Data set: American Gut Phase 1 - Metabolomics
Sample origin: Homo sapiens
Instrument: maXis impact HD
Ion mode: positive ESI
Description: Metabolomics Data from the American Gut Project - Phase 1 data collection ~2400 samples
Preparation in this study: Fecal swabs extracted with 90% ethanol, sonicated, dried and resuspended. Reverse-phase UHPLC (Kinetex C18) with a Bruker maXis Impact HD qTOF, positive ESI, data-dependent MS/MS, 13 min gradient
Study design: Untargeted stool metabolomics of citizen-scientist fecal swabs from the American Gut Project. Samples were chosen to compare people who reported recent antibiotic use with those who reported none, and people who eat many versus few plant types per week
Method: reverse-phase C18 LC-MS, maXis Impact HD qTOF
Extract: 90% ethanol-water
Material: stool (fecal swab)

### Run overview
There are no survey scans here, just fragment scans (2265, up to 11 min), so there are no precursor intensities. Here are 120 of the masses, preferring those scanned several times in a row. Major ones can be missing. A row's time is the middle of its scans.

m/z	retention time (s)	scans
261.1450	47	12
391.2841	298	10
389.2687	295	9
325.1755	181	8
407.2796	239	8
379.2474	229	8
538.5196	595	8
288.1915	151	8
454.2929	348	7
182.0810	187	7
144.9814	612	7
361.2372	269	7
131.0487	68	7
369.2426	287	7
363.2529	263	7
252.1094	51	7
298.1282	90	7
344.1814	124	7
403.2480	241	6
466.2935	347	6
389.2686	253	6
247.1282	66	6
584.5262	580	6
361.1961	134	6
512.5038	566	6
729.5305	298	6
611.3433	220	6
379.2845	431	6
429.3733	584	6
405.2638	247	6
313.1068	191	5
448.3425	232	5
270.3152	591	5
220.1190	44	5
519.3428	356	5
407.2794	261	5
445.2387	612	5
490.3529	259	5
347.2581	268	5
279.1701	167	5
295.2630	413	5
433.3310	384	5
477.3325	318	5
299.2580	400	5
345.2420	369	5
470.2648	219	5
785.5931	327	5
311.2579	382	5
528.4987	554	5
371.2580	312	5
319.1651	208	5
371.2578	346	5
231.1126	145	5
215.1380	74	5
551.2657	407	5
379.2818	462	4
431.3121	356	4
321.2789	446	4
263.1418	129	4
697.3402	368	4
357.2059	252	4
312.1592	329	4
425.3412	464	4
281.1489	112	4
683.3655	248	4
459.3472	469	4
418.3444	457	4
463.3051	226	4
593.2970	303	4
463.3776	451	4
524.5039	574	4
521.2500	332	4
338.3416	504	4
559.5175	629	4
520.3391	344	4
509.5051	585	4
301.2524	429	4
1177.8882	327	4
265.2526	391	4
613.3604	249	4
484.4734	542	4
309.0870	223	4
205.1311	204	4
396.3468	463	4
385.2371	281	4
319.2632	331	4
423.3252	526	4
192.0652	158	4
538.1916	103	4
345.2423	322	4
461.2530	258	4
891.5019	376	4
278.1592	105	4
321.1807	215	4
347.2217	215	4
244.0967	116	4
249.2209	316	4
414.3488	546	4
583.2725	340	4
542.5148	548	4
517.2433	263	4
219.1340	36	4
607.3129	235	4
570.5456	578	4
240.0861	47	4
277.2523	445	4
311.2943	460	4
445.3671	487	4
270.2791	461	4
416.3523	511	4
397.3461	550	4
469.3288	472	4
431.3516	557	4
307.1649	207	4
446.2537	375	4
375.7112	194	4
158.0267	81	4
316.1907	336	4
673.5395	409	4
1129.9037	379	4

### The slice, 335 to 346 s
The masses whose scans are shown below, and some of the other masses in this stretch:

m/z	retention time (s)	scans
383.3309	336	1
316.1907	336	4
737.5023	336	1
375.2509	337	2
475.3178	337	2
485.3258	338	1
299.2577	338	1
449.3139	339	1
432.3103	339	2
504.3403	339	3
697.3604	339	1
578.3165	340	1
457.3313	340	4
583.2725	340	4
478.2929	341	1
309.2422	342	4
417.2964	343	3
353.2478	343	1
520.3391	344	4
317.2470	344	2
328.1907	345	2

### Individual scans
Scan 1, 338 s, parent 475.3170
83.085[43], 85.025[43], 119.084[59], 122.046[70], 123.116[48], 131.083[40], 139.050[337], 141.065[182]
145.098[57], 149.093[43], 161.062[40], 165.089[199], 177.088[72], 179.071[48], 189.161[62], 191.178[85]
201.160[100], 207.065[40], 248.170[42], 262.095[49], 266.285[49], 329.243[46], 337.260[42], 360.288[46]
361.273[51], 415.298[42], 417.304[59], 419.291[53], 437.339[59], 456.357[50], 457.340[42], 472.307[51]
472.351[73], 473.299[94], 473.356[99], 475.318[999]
Tentative composition C27H43N2O5+.

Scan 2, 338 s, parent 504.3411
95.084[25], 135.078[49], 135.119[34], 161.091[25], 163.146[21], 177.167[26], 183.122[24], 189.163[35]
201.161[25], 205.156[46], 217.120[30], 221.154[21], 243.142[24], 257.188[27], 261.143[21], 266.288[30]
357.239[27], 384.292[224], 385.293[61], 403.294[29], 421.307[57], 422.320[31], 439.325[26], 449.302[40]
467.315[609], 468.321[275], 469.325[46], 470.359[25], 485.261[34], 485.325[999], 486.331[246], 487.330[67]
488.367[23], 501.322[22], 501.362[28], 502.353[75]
Formula candidates: C28H46N3O5+, score 0.16.

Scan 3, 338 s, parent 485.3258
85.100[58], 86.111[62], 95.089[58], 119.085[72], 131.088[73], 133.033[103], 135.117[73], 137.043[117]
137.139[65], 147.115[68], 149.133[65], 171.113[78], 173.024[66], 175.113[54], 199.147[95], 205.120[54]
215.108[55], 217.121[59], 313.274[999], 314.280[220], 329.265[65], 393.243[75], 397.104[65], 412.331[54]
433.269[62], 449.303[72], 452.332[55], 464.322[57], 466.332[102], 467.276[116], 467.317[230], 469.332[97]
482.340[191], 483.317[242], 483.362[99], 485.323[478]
The ion is C30H45O5+. Estimated probability 0.91.
Annotated peaks: 119.085: C9H11+ | 135.117: C10H15+ | 199.147: C15H19+ | 217.121: C14H17O2+ | 313.274: C19H37O3+ loss of C11H8O2 | 449.303: C30H41O3+ loss of 2 H2O | 485.323: C30H45O5+ (precursor)

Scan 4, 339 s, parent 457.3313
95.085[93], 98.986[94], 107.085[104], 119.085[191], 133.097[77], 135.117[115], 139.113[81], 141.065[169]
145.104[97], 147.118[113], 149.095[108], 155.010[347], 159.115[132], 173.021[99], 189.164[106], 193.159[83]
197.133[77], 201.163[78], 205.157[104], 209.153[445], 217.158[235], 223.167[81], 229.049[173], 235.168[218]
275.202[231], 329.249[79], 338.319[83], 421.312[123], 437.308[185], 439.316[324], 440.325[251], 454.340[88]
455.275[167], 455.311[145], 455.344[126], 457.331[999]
The ion is C29H45O4+.

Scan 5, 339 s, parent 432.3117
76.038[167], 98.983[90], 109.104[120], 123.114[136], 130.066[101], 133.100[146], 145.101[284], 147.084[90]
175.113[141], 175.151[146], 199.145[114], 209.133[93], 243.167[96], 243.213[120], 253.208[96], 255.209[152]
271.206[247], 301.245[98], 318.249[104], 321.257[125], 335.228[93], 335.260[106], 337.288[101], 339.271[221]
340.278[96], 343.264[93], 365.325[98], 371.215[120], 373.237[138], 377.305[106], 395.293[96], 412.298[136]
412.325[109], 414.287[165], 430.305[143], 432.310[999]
The ion is C26H42NO4+. A better scan would help confirm this.

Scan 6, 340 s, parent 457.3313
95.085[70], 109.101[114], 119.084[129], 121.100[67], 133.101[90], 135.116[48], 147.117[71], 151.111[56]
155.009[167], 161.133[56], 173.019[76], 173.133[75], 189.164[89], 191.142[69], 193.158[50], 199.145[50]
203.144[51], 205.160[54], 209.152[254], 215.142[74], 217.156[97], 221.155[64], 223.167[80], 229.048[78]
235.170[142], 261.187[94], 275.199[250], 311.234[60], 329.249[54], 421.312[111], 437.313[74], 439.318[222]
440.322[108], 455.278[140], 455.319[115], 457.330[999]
The ion is C29H45O4+.

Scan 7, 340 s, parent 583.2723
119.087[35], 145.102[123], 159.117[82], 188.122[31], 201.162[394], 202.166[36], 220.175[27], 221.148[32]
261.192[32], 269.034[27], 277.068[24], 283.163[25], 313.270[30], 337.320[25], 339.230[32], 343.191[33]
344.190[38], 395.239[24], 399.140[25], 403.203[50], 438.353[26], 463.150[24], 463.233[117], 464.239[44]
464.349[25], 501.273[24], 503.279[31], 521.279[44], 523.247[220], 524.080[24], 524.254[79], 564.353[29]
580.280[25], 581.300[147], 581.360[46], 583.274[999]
Tentative composition C27H44NaO12+. A better scan would help confirm this.

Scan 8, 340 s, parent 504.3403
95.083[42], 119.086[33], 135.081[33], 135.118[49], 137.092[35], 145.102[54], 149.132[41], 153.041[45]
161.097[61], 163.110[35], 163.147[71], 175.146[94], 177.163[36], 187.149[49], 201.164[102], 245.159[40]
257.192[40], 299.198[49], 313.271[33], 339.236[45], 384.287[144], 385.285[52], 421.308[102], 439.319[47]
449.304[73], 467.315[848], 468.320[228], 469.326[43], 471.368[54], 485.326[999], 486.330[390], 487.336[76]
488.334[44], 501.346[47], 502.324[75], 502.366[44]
Formula candidates: C28H46N3O5+, score 0.12.

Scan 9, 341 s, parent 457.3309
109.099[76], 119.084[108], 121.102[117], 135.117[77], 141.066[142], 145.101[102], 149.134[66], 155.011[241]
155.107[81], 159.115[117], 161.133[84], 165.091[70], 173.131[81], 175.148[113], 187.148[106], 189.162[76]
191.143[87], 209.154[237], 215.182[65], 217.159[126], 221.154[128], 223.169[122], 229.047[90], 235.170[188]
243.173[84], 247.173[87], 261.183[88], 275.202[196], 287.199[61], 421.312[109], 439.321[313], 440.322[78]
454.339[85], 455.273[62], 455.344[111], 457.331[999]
The ion is C29H45O4+. Estimated probability 0.99.
Annotated peaks: 121.102: C9H13+ | 135.117: C10H15+ | 145.101: C11H13+ | 155.107: C9H15O2+ | 161.133: C12H17+ | 165.091: C10H13O2+ | 173.131: C13H17+ | 175.148: C13H19+ | 187.148: C14H19+ | 189.162: C14H21+ | 191.143: C13H19O+ | 209.154: C13H21O2+ | 217.159: C15H21O+ | 221.154: C14H21O2+ | 223.169: C14H23O2+ | 243.173: C17H23O+ | 287.199: C19H27O2+ loss of C10H18O2 | 439.321: C29H43O3+ loss of H2O | 457.331: C29H45O4+ (precursor)

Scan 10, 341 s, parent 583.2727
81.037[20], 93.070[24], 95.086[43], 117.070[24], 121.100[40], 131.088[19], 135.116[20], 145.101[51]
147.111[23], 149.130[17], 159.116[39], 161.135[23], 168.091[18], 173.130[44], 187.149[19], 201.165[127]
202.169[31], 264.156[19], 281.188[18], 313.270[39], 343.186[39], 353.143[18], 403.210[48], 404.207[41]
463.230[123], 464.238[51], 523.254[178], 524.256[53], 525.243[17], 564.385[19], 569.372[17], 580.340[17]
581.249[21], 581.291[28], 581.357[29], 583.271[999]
Tentative composition C27H44NaO12+. Estimated probability 0.75.
Annotated peaks: 93.070: C7H9+ | 95.086: C7H11+ | 117.070: C9H9+ | 135.116: C10H15+ | 145.101: C11H13+ | 159.116: C12H15+ | 187.149: C14H19+ | 281.188: C18H26NaO+ | 343.186: C19H28NaO4+ | 523.254: C27H39O10+ | 583.271: C27H44NaO12+ (precursor)

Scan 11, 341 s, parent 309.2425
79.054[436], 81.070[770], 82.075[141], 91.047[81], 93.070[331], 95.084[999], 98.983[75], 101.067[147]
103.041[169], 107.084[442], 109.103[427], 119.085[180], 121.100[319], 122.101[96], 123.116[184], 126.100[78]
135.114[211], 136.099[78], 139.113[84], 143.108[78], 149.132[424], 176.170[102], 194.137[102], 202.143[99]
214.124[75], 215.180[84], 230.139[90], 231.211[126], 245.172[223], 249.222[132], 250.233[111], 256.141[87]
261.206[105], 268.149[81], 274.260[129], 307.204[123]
The ion is C19H33O3+.

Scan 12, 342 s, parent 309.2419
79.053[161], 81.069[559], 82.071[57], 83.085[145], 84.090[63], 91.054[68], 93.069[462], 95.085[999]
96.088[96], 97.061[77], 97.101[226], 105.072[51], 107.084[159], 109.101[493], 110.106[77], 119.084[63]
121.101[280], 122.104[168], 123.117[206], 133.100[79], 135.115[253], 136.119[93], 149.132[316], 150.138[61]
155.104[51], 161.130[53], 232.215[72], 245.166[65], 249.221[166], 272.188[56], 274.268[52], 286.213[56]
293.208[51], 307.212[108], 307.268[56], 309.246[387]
The ion is C19H33O3+. Estimated probability 1.00.
Annotated peaks: 81.069: C6H9+ | 83.085: C6H11+ | 91.054: C7H7+ | 93.069: C7H9+ | 95.085: C7H11+ | 97.101: C7H13+ | 107.084: C8H11+ | 109.101: C8H13+ | 121.101: C9H13+ loss of C10H20O3 | 123.117: C9H15+ loss of C10H18O3 | 149.132: C11H17+ loss of C8H16O3 | 249.221: C17H29O+ loss of C2H4O2

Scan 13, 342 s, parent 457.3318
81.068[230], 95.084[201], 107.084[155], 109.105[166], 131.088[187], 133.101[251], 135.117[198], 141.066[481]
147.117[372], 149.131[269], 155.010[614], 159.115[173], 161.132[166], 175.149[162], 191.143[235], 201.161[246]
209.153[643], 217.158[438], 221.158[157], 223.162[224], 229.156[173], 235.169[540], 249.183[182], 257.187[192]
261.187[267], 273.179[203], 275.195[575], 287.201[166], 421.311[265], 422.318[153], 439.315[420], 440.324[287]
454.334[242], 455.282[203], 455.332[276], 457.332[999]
Tentative composition C29H45O4+.

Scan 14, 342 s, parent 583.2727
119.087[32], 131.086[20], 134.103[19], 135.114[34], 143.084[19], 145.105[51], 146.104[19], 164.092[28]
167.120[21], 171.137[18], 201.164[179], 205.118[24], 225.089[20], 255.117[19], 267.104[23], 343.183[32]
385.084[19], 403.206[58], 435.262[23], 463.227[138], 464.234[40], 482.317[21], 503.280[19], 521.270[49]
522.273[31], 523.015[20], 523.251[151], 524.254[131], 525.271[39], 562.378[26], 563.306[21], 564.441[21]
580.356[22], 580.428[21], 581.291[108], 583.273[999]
Tentative composition C27H44NaO12+. A better scan would help confirm this.

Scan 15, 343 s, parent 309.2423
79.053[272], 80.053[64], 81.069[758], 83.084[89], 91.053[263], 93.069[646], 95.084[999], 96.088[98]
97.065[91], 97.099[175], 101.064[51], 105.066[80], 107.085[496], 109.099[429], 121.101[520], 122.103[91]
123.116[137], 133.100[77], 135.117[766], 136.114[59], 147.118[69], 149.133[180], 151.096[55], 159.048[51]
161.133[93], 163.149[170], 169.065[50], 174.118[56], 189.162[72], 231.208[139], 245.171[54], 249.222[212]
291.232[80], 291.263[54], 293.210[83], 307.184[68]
The ion is C19H33O3+. A better scan would help confirm this. Estimated probability 0.98.
Possible structures for C19H34O4 [M+H-H2O]+ (probability): 0.10 Avocadyne Acetate, C#CCCCCCCCCCCCC(O)CC(O)COC(C)=O | 0.90 not listed
Annotated peaks: 79.053: C6H7+ | 81.069: C6H9+ | 93.069: C7H9+ | 97.065: C6H9O+ | 107.085: C8H11+ | 121.101: C9H13+ loss of C10H20O3 | 123.116: C9H15+ loss of C10H18O3 | 133.100: C10H13+ loss of C9H20O3 | 135.117: C10H15+ loss of C9H18O3 | 149.133: C11H17+ loss of C8H16O3 | 161.133: C12H17+ loss of C7H16O3 | 163.149: C12H19+ loss of C7H14O3 | 249.222: C17H29O+ loss of C2H4O2 | 291.232: C19H31O2+ loss of H2O | 293.210: C18H29O3+ loss of CH4

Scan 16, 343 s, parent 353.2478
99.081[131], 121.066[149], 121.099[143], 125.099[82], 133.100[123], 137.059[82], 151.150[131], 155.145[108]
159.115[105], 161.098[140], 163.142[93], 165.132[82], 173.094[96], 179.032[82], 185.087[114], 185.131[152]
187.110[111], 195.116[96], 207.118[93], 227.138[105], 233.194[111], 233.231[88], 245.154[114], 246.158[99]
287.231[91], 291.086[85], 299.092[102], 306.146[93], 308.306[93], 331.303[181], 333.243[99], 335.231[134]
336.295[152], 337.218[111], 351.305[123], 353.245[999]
The ion is C24H33O2+. A better scan would help confirm this.

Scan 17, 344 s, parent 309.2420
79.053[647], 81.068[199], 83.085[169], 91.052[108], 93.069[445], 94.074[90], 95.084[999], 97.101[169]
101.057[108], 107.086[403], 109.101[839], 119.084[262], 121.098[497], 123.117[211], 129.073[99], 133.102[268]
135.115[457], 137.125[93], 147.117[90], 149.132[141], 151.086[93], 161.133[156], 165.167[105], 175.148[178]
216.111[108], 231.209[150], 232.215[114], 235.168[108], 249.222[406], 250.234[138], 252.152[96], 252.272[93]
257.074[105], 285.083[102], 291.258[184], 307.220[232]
The ion is C19H33O3+. Estimated probability 1.00.
Annotated peaks: 79.053: C6H7+ | 83.085: C6H11+ | 93.069: C7H9+ | 97.101: C7H13+ | 107.086: C8H11+ | 109.101: C8H13+ | 123.117: C9H15+ loss of C10H18O3 | 133.102: C10H13+ loss of C9H20O3 | 147.117: C11H15+ loss of C8H18O3 | 149.132: C11H17+ loss of C8H16O3 | 161.133: C12H17+ loss of C7H16O3 | 175.148: C13H19+ loss of C6H14O3 | 231.209: C17H27+ loss of C2H6O3 | 249.222: C17H29O+ loss of C2H4O2

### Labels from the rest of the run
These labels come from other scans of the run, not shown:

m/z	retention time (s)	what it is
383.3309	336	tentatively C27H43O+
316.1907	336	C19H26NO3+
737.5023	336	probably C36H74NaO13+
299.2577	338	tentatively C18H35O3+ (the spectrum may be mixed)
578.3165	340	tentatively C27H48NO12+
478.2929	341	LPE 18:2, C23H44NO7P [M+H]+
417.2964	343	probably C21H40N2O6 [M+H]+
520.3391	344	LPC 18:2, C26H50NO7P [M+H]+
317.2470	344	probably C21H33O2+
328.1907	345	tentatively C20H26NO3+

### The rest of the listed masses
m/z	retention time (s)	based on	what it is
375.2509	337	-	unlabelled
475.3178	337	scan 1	tentatively C27H43N2O5+
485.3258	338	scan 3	C30H45O5+
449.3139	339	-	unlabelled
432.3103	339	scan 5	probably C26H42NO4+
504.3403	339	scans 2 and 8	unlabelled
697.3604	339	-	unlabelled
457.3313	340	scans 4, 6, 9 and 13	probably C29H45O4+
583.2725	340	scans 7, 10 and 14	tentatively C27H44NaO12+
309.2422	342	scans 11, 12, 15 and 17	probably C19H33O3+
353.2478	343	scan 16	probably C24H33O2+